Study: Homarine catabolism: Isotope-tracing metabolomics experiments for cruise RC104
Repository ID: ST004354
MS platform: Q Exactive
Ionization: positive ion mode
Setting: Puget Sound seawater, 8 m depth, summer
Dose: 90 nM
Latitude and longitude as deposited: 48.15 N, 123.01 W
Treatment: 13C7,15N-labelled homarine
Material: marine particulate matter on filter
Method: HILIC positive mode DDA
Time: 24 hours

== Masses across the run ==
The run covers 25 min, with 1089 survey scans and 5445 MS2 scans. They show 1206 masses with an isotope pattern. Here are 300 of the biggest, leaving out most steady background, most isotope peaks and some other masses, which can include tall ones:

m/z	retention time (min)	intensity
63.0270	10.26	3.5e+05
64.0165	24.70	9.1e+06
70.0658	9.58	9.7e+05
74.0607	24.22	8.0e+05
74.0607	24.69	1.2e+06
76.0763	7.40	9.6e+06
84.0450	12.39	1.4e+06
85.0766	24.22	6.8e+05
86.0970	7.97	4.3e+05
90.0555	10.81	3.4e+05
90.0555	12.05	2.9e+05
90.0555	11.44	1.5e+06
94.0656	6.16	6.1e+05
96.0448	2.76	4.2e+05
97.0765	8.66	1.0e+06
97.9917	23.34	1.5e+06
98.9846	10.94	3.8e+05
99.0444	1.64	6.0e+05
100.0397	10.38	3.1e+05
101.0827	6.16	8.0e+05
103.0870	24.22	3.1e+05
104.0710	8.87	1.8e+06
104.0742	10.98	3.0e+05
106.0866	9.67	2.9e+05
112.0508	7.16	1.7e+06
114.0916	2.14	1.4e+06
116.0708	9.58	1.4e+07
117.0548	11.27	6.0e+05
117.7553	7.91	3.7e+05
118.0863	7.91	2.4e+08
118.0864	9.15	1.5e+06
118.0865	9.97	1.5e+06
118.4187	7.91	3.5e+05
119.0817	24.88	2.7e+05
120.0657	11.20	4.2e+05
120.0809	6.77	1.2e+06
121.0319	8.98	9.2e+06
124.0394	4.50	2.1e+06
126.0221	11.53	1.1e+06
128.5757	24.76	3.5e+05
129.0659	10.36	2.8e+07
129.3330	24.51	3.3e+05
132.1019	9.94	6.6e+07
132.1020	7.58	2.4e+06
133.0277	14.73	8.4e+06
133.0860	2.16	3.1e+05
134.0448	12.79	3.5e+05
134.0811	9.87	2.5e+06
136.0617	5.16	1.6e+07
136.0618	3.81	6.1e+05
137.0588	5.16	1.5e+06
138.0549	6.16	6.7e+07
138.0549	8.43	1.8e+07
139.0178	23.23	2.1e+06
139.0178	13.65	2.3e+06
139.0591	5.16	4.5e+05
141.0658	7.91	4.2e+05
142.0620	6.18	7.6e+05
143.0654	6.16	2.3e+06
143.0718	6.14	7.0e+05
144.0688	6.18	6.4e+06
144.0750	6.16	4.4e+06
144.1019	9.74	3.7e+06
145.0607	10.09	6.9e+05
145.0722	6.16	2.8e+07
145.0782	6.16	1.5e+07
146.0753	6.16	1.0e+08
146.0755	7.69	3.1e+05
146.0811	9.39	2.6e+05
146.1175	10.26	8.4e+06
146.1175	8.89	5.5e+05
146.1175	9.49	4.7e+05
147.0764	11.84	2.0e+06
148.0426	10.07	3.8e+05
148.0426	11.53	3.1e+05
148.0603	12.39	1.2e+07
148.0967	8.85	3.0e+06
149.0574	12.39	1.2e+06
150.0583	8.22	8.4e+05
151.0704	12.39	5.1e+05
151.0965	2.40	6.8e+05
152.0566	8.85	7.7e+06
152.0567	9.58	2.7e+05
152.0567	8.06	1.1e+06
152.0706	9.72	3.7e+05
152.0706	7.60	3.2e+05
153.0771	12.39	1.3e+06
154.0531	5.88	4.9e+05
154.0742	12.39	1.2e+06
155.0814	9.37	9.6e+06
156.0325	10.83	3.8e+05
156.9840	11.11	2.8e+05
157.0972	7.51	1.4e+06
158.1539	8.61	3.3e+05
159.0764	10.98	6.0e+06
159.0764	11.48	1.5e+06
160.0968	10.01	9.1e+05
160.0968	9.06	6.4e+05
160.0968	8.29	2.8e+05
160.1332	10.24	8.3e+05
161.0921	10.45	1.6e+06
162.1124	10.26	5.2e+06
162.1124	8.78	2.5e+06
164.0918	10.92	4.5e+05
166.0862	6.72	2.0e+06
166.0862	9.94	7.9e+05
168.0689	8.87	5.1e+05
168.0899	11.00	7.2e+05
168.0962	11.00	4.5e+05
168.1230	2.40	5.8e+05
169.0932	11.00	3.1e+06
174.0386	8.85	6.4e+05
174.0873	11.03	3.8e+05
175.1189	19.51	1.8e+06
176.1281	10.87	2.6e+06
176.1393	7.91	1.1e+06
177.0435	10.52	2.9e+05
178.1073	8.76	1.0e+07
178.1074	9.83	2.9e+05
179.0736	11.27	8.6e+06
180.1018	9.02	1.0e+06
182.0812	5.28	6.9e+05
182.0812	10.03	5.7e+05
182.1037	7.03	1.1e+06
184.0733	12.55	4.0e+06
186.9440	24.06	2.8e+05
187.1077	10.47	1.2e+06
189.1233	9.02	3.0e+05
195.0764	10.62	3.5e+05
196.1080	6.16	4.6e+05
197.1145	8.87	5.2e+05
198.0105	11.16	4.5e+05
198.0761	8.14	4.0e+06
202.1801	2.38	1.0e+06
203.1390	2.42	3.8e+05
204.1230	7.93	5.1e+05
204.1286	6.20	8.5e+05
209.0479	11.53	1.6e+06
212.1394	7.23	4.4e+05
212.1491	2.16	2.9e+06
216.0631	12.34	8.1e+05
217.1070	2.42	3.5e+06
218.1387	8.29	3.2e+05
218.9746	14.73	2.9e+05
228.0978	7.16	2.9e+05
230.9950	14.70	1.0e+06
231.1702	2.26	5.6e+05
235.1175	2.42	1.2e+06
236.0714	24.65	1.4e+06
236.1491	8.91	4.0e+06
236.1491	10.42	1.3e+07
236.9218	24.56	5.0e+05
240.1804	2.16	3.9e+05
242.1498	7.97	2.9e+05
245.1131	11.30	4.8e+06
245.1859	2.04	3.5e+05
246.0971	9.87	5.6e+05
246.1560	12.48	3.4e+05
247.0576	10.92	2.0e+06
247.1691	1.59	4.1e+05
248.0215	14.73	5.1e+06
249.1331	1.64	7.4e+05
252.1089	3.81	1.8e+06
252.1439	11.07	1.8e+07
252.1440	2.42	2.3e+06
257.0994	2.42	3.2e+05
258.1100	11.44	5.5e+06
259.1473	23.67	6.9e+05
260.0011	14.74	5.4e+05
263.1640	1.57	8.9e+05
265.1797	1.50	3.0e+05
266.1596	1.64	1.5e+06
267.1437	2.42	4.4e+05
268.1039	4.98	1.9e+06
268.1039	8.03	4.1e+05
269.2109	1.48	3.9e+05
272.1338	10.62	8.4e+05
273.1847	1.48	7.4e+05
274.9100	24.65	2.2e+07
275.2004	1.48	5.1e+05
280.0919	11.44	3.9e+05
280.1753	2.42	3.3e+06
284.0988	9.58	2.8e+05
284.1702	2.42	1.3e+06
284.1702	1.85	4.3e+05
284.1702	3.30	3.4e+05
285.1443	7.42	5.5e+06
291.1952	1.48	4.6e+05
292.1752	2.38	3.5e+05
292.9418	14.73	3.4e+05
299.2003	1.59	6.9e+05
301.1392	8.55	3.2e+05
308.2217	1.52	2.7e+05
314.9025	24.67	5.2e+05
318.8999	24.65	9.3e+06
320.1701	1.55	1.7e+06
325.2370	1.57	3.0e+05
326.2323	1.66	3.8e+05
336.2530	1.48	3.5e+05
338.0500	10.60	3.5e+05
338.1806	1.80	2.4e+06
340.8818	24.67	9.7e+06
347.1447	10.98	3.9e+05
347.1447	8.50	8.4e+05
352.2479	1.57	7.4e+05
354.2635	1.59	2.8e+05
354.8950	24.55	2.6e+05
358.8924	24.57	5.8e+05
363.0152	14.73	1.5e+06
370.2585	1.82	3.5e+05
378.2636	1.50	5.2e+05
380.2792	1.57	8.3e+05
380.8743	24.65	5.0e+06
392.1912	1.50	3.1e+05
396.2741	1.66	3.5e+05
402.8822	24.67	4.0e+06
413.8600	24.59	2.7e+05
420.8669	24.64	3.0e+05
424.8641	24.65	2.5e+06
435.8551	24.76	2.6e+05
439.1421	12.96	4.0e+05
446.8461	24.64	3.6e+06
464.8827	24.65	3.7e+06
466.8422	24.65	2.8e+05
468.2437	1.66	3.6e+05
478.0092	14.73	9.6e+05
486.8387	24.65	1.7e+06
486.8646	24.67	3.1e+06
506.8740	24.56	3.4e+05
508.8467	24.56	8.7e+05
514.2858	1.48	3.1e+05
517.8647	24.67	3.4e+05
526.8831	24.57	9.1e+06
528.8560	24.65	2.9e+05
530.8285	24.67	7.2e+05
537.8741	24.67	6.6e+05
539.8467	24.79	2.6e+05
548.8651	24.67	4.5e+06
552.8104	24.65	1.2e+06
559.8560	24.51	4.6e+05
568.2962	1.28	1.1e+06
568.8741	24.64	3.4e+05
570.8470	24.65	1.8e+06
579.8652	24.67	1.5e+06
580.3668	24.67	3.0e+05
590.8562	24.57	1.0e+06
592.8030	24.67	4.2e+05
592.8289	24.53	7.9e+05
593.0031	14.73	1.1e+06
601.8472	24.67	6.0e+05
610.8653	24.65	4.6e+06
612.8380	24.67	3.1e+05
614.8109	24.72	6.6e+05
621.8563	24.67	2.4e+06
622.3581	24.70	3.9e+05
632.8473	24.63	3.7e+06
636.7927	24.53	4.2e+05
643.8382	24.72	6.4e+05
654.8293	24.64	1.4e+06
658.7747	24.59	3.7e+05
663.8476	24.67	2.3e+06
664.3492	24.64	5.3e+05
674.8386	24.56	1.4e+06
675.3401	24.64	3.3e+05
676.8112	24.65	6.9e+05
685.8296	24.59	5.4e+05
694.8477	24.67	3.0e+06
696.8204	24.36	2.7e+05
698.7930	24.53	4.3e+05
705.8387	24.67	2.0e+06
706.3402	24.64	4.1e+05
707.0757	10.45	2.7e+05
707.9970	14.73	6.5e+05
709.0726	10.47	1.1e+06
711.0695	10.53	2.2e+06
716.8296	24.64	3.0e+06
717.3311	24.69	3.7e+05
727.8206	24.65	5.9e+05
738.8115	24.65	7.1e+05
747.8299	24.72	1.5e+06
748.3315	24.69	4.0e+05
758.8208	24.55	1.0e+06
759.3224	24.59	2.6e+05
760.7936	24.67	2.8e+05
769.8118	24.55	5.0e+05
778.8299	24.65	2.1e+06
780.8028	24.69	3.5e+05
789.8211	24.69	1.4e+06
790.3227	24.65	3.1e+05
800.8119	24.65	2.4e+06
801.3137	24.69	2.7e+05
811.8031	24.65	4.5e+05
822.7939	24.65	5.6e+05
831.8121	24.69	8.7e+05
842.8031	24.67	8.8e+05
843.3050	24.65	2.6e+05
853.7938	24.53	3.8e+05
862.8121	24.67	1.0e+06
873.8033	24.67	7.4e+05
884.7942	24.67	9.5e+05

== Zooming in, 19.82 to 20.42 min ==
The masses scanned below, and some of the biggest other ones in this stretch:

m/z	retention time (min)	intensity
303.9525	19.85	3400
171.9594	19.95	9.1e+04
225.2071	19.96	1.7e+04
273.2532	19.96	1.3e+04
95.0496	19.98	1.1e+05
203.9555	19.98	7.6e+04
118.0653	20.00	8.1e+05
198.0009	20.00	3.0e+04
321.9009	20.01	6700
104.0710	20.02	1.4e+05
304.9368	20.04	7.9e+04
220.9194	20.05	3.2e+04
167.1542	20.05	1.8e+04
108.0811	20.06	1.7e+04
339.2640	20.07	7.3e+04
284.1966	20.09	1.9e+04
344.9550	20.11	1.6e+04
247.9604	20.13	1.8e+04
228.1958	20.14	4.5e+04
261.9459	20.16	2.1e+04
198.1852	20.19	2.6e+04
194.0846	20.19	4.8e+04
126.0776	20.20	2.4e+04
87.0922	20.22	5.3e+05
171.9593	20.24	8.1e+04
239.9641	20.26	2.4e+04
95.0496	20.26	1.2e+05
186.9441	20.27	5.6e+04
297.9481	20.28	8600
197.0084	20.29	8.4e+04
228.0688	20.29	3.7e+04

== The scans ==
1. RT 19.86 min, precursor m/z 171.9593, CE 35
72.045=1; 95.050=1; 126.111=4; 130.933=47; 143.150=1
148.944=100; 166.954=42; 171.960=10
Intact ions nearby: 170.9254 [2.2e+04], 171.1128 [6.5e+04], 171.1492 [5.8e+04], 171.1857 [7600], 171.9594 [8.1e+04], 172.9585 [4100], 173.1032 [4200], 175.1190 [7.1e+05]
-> Likely inorganic or metal-containing ion.

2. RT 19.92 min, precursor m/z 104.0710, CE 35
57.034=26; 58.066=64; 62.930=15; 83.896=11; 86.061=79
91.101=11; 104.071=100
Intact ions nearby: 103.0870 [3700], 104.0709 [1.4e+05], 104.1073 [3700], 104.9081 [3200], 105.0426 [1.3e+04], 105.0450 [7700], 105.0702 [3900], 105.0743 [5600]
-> [M+H]+ of C4H9NO2, probably 3-aminoisobutanoic acid, CC(CN)C(=O)O.
Peaks: 104.071 C4H10NO2+ (precursor); 86.061 C4H8NO+ loss of H2O; 58.066 C3H8N+ loss of CH2O2; 57.034 C3H5O+ loss of CH5NO
Structure candidates for C4H9NO2 [M+H]+, most likely first: 78% 3-aminoisobutanoic acid, CC(CN)C(=O)O; 22% none of these

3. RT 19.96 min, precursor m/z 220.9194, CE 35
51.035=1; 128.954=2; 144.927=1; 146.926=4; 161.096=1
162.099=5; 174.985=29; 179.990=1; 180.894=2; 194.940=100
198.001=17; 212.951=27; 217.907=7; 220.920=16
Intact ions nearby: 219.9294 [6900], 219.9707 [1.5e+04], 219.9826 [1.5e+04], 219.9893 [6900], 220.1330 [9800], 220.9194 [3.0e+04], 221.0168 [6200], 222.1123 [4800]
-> Likely inorganic or metal-containing ion.

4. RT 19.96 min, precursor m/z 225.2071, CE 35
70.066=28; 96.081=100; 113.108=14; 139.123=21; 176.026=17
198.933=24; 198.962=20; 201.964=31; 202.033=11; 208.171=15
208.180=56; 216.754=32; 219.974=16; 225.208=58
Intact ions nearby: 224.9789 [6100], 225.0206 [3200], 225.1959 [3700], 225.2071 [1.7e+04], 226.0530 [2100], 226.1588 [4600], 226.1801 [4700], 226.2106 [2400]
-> Tentative composition C12H25N4+. This spectrum alone may not be enough to confirm it.

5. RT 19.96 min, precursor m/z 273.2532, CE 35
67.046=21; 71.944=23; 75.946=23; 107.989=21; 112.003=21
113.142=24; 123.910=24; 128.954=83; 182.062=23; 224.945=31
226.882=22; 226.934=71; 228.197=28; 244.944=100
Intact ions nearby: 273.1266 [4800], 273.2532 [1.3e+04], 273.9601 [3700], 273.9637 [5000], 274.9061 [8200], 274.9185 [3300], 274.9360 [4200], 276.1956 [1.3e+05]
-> Neutral losses: C2H7N to 228.197. Formula: undetermined. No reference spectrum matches.

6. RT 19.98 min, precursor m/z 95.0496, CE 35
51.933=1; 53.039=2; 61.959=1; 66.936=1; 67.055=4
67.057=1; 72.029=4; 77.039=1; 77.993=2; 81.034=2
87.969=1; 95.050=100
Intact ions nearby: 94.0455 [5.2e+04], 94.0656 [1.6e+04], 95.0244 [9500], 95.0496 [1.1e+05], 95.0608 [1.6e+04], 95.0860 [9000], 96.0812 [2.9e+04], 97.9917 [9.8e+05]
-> Neutral losses: H2O to 77.039, CO to 67.055, C2H2O to 53.039. Small ions: 81.034 C5H5O+, 77.039 C6H5+, 67.055 C5H7+. Formula: undetermined. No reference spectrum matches.

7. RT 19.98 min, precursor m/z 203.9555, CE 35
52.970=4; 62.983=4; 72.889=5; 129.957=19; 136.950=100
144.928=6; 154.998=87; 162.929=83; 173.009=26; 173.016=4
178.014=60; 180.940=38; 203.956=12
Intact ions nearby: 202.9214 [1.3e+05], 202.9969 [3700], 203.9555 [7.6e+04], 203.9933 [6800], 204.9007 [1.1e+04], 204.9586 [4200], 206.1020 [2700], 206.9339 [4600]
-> Likely inorganic or metal-containing ion.

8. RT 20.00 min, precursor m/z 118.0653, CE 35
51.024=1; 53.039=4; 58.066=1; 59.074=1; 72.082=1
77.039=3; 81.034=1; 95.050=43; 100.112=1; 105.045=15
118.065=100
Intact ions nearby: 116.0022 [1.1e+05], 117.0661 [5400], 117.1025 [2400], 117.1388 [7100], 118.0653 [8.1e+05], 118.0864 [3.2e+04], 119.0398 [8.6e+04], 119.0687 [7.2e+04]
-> Tentative composition C8H8N+.

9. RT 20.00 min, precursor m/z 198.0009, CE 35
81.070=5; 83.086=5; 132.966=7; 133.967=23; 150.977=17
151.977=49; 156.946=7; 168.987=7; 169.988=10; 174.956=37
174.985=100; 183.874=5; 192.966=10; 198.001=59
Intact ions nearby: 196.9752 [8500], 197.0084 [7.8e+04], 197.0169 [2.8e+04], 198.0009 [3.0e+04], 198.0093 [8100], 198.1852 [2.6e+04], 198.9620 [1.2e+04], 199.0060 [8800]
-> Likely inorganic or metal-containing ion. The spectrum may be mixed.

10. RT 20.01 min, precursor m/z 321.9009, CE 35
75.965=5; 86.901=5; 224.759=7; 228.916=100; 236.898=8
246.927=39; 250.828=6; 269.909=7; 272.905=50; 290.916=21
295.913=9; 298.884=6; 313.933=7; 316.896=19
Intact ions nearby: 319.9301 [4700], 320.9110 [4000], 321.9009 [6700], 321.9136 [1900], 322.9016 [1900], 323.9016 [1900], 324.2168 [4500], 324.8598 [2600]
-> Likely inorganic or metal-containing ion.

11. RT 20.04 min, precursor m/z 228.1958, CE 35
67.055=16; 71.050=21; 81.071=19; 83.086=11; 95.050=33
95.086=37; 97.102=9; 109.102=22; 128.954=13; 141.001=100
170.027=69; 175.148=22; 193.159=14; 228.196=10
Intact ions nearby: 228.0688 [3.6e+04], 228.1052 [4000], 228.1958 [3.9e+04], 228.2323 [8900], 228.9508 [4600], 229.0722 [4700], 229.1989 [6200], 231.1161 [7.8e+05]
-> Ion formula C13H26NO2+; adduct and structure open. The spectrum may be mixed.
Peaks: 228.196 C13H26NO2+ (precursor); 193.159 C13H21O+ loss of H2O + NH3; 175.148 C13H19+ loss of 2 H2O + NH3; 109.102 C8H13+ loss of C5H13NO2; 97.102 C7H13+ loss of C6H13NO2; 95.086 C7H11+ loss of C6H15NO2; 95.050 C6H7O+; 83.086 C6H11+ loss of C7H15NO2; 81.071 C6H9+ loss of C7H17NO2; 71.050 C4H7O+ loss of C9H19NO; 67.055 C5H7+ loss of C8H19NO2

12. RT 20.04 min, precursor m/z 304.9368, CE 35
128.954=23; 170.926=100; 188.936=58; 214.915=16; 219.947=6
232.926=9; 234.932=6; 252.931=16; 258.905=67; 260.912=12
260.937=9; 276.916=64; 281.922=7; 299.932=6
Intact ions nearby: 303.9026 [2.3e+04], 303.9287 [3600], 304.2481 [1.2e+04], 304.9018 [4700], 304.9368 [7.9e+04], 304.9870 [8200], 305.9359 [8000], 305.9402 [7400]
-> Likely inorganic or metal-containing ion.

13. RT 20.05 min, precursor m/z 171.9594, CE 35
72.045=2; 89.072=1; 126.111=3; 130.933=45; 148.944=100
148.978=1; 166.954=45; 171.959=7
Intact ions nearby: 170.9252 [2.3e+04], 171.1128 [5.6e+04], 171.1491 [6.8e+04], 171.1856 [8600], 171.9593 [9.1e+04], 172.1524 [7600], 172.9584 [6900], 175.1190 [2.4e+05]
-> Likely inorganic or metal-containing ion.

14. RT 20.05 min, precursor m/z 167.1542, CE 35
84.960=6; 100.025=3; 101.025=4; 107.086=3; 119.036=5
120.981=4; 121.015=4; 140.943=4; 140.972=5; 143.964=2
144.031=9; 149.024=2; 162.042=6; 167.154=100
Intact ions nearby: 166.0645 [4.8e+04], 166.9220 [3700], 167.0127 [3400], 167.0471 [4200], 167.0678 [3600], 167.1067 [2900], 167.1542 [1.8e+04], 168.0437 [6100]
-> Tentative composition C10H19N2+. This spectrum alone may not be enough to confirm it. The spectrum may be mixed.

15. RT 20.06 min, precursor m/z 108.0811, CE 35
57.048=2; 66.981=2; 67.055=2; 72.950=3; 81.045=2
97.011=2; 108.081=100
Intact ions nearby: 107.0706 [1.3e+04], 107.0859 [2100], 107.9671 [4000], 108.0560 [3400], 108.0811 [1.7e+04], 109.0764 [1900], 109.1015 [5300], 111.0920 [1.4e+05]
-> Tentative composition C7H10N+. Possibly formed in the source.

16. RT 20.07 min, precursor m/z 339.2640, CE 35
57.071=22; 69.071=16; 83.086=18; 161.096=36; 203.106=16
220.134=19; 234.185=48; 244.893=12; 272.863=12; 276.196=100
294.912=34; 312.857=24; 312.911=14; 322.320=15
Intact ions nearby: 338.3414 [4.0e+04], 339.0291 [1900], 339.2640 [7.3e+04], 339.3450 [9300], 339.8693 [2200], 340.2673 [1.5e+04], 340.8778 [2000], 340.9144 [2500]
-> Tentative composition C19H35N2O3+. This scan alone may not settle the call.
Peaks: 276.196 C17H26NO2+; 234.185 C15H24NO+ loss of C4H11NO2; 161.096 C11H13O+; 83.086 C6H11+; 69.071 C5H9+; 57.071 C4H9+

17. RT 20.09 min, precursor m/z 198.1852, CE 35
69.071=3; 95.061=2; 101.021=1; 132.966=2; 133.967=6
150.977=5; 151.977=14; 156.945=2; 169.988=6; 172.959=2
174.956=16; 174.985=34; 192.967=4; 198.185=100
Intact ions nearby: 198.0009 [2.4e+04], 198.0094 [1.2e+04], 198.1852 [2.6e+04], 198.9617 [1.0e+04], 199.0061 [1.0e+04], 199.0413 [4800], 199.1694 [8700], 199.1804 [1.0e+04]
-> Likely inorganic or metal-containing ion. The spectrum may be mixed.

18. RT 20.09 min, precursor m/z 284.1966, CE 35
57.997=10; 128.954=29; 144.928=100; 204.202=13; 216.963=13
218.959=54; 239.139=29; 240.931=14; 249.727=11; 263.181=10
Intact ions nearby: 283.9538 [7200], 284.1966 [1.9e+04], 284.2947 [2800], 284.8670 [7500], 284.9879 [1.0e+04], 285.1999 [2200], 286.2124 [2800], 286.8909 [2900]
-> Likely inorganic or metal-containing ion. This scan alone may not settle the call.

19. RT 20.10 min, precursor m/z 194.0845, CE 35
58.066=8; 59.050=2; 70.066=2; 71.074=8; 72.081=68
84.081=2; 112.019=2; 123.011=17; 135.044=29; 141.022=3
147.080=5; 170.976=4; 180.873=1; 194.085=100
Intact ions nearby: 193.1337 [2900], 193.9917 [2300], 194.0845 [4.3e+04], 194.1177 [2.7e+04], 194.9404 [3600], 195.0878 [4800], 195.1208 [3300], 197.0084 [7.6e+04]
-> Tentative composition C7H16NO3S+.
Peaks: 194.085 C7H16NO3S+ (precursor); 123.011 C3H7O3S+ loss of C4H9N; 72.081 C4H10N+ loss of C3H6O3S; 58.066 C3H8N+ loss of C4H8O3S

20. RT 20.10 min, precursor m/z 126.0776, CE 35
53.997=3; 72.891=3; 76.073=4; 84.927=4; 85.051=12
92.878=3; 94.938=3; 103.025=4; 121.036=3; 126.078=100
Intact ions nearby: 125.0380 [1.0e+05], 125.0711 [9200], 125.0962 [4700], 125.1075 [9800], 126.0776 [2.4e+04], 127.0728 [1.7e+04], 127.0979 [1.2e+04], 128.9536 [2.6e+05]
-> Tentative composition C4H8N5+.

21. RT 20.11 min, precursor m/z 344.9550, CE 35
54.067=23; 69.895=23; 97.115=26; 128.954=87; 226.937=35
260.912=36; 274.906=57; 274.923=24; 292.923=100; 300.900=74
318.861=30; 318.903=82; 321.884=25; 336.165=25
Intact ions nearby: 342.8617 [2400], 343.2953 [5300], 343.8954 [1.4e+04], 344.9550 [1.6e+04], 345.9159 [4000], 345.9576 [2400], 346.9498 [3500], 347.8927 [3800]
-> Likely inorganic or metal-containing ion.

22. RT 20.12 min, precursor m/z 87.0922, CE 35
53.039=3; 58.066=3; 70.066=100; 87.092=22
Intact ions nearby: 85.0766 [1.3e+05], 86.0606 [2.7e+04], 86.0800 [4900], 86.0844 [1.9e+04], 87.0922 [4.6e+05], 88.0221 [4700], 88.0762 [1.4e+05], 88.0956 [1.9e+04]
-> Likely formula C4H10N2 ([M+H]+, ion C4H11N2+).
Peaks: 87.092 C4H11N2+ (precursor); 70.066 C4H8N+ loss of NH3

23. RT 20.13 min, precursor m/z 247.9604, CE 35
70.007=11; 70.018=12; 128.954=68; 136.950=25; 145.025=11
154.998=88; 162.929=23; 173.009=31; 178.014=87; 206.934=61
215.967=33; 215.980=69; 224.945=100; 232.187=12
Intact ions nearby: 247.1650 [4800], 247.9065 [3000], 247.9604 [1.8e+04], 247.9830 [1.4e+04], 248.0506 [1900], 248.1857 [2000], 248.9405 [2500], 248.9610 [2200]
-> Likely inorganic or metal-containing ion. The spectrum may be mixed.

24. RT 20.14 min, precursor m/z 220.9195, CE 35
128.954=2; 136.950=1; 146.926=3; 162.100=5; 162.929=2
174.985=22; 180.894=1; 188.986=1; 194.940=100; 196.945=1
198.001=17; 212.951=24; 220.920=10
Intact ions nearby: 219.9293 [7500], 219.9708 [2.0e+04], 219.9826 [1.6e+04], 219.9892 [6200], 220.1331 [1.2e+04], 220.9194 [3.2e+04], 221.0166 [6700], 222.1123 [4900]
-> Likely inorganic or metal-containing ion.

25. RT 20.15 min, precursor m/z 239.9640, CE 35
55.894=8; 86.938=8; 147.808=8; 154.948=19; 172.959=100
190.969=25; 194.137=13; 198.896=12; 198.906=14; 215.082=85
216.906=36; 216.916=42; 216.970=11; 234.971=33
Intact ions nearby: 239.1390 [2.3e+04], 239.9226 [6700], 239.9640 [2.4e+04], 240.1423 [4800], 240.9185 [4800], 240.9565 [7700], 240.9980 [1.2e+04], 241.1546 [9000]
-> Likely inorganic or metal-containing ion.

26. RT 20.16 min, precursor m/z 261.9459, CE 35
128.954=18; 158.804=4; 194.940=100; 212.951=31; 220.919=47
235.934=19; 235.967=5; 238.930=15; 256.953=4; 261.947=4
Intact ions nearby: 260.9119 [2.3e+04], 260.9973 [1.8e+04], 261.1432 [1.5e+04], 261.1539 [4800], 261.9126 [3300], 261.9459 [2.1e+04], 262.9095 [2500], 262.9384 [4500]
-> Likely inorganic or metal-containing ion.

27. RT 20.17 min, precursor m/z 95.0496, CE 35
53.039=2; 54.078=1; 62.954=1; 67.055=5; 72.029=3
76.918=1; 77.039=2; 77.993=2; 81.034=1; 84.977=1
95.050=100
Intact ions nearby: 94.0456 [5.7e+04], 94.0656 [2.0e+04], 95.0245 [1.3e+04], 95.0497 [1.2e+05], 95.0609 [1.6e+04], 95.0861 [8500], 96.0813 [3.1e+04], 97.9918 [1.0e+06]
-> Tentative composition C6H7O+.
Peaks: 95.050 C6H7O+ (precursor); 81.034 C5H5O+ loss of CH2; 77.039 C6H5+ loss of H2O; 67.055 C5H7+ loss of CO; 53.039 C4H5+ loss of C2H2O

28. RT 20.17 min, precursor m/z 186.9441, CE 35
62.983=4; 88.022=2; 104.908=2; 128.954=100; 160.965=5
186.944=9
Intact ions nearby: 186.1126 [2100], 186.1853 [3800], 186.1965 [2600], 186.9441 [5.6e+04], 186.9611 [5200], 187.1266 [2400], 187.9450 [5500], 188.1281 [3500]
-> Likely inorganic or metal-containing ion.

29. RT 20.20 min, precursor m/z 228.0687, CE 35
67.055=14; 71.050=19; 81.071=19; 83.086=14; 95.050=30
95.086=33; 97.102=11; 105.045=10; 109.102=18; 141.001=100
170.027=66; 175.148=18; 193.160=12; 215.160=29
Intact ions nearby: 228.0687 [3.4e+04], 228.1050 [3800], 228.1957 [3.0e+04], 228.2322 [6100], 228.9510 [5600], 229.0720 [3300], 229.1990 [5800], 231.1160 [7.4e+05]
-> Likely formula C10H13NO3S ([M+H]+, ion C10H14NO3S+). Class: Benzene and substituted derivatives. The spectrum may be mixed.
Peaks: 170.027 C7H8NO2S+ loss of C3H6O; 141.001 C6H5O2S+ loss of C4H9NO; 109.102 C8H13+ loss of C2HNO3S; 97.102 C7H13+ loss of C3HNO3S; 95.086 C7H11+ loss of C3H3NO3S; 95.050 C6H7O+ loss of C4H7NO2S; 83.086 C6H11+ loss of C4H3NO3S; 81.071 C6H9+ loss of C4H5NO3S; 71.050 C4H7O+ loss of C6H7NO2S; 67.055 C5H7+ loss of C5H7NO3S
Structure candidates for C10H13NO3S [M+H]+, most likely first: 16% N-(3-oxobutyl)benzenesulfonamide, CC(=O)CCNS(=O)(=O)c1ccccc1; 84% none of these

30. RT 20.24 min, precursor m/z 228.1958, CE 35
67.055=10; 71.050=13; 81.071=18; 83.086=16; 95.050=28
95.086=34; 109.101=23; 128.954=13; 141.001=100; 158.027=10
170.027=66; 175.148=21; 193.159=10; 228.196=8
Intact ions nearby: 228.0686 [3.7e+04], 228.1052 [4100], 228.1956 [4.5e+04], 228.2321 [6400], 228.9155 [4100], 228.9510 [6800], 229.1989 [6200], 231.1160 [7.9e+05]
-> Ion formula C13H26NO2+; adduct and structure open. The spectrum may be mixed.

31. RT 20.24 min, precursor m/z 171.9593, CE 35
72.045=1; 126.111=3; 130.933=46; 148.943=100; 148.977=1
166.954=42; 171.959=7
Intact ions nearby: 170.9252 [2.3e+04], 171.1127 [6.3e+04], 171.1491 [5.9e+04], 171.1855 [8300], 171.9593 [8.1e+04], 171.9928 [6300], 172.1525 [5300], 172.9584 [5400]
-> Likely inorganic or metal-containing ion.

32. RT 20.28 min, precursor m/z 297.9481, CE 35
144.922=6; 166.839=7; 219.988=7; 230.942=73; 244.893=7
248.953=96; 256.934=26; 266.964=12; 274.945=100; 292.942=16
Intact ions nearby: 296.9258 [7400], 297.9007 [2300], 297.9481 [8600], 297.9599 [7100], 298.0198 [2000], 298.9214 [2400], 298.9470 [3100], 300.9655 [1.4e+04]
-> Likely inorganic or metal-containing ion. The spectrum may be mixed.

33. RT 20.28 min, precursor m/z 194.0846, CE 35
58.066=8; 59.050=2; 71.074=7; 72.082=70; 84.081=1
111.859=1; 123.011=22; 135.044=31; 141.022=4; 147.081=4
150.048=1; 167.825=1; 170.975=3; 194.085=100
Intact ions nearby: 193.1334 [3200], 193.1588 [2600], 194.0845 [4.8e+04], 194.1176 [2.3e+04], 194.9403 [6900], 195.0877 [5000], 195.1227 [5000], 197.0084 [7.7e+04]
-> Tentative composition C7H16NO3S+.
Peaks: 194.085 C7H16NO3S+ (precursor); 123.011 C3H7O3S+ loss of C4H9N; 72.082 C4H10N+ loss of C3H6O3S; 58.066 C3H8N+ loss of C4H8O3S

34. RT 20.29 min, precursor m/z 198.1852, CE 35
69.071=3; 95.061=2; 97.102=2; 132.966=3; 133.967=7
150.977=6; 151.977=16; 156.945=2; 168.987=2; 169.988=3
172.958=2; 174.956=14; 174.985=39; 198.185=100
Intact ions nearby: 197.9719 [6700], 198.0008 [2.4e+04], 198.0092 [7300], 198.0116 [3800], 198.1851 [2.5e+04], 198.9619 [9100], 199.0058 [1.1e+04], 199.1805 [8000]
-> Likely inorganic or metal-containing ion. The spectrum may be mixed.

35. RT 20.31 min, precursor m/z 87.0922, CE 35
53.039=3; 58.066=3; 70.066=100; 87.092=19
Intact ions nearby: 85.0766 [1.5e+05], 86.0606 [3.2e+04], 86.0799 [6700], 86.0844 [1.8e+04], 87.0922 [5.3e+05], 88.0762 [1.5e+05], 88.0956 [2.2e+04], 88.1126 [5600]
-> Likely formula C4H10N2 ([M+H]+, ion C4H11N2+).
Peaks: 87.092 C4H11N2+ (precursor); 70.066 C4H8N+ loss of NH3
Structure candidates for C4H10N2 [M+H]+, most likely first: 11% 2-methylprop-1-ene-1,1-diamine, CC(C)=C(N)N; 4% 1-imino-2-methylpropan-2-amine, CC(C)(N)C=N; 4% but-3-ene-1,1-diamine, C=CCC(N)N; 4% 2-(methylideneamino)propan-2-amine, C=NC(C)(C)N; 3% pyrrolidin-3-amine, NC1CCNC1; 74% none of these

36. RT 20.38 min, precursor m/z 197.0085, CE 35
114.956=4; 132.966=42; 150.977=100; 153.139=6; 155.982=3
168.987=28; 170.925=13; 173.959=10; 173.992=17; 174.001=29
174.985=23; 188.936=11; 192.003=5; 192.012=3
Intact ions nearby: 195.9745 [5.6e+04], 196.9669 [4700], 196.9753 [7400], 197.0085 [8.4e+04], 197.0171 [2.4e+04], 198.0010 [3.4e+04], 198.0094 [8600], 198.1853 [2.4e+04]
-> Likely inorganic or metal-containing ion.

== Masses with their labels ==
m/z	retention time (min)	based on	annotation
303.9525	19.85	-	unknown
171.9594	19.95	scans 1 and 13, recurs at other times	probably an inorganic or metal-containing ion (perhaps background, or a peak's tail)
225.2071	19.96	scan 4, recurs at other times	tentatively C12H25N4+ (perhaps background, or a peak's tail)
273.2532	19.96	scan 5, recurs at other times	unknown (perhaps background, or a peak's tail)
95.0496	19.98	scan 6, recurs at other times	unknown (perhaps background, or a peak's tail)
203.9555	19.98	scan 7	probably an inorganic or metal-containing ion
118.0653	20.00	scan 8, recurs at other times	tentatively C8H8N+ (perhaps background, or a peak's tail)
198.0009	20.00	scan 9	probably an inorganic or metal-containing ion
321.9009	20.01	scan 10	probably an inorganic or metal-containing ion
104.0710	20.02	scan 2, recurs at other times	likely 3-aminoisobutanoic acid, C4H9NO2 [M+H]+ (perhaps background, or a peak's tail)
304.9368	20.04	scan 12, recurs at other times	probably an inorganic or metal-containing ion (perhaps background, or a peak's tail)
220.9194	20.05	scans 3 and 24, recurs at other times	probably an inorganic or metal-containing ion (perhaps background, or a peak's tail)
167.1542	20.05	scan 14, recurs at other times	tentatively C10H19N2+ (the spectrum may be mixed) (perhaps background, or a peak's tail)
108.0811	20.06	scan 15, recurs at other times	tentatively C7H10N+ (perhaps background, or a peak's tail)
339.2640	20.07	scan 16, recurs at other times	tentatively C19H35N2O3+ (perhaps background, or a peak's tail)
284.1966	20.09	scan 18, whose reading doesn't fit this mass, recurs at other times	unknown (perhaps background, or a peak's tail)
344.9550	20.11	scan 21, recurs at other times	probably an inorganic or metal-containing ion (perhaps background, or a peak's tail)
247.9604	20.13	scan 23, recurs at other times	probably an inorganic or metal-containing ion (perhaps background, or a peak's tail)
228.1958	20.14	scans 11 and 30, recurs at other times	C13H26NO2+ (the spectrum may be mixed) (perhaps background, or a peak's tail)
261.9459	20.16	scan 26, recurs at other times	probably an inorganic or metal-containing ion (perhaps background, or a peak's tail)
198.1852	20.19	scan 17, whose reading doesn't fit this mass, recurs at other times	unknown (perhaps background, or a peak's tail)
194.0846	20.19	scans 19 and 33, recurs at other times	tentatively C7H16NO3S+ (perhaps background, or a peak's tail)
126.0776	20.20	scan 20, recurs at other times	tentatively C4H8N5+ (perhaps background, or a peak's tail)
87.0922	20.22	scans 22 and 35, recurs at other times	probably C4H10N2 [M+H]+ (perhaps background, or a peak's tail)
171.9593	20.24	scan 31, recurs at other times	probably an inorganic or metal-containing ion (perhaps background, or a peak's tail)
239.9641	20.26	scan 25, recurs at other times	probably an inorganic or metal-containing ion (perhaps background, or a peak's tail)
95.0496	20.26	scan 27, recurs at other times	tentatively C6H7O+ (perhaps background, or a peak's tail)
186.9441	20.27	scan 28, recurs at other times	probably an inorganic or metal-containing ion (perhaps background, or a peak's tail)
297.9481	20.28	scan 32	probably an inorganic or metal-containing ion
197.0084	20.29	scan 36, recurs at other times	probably an inorganic or metal-containing ion (perhaps background, or a peak's tail)
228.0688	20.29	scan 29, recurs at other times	probably C10H13NO3S [M+H]+ (the spectrum may be mixed) (perhaps background, or a peak's tail)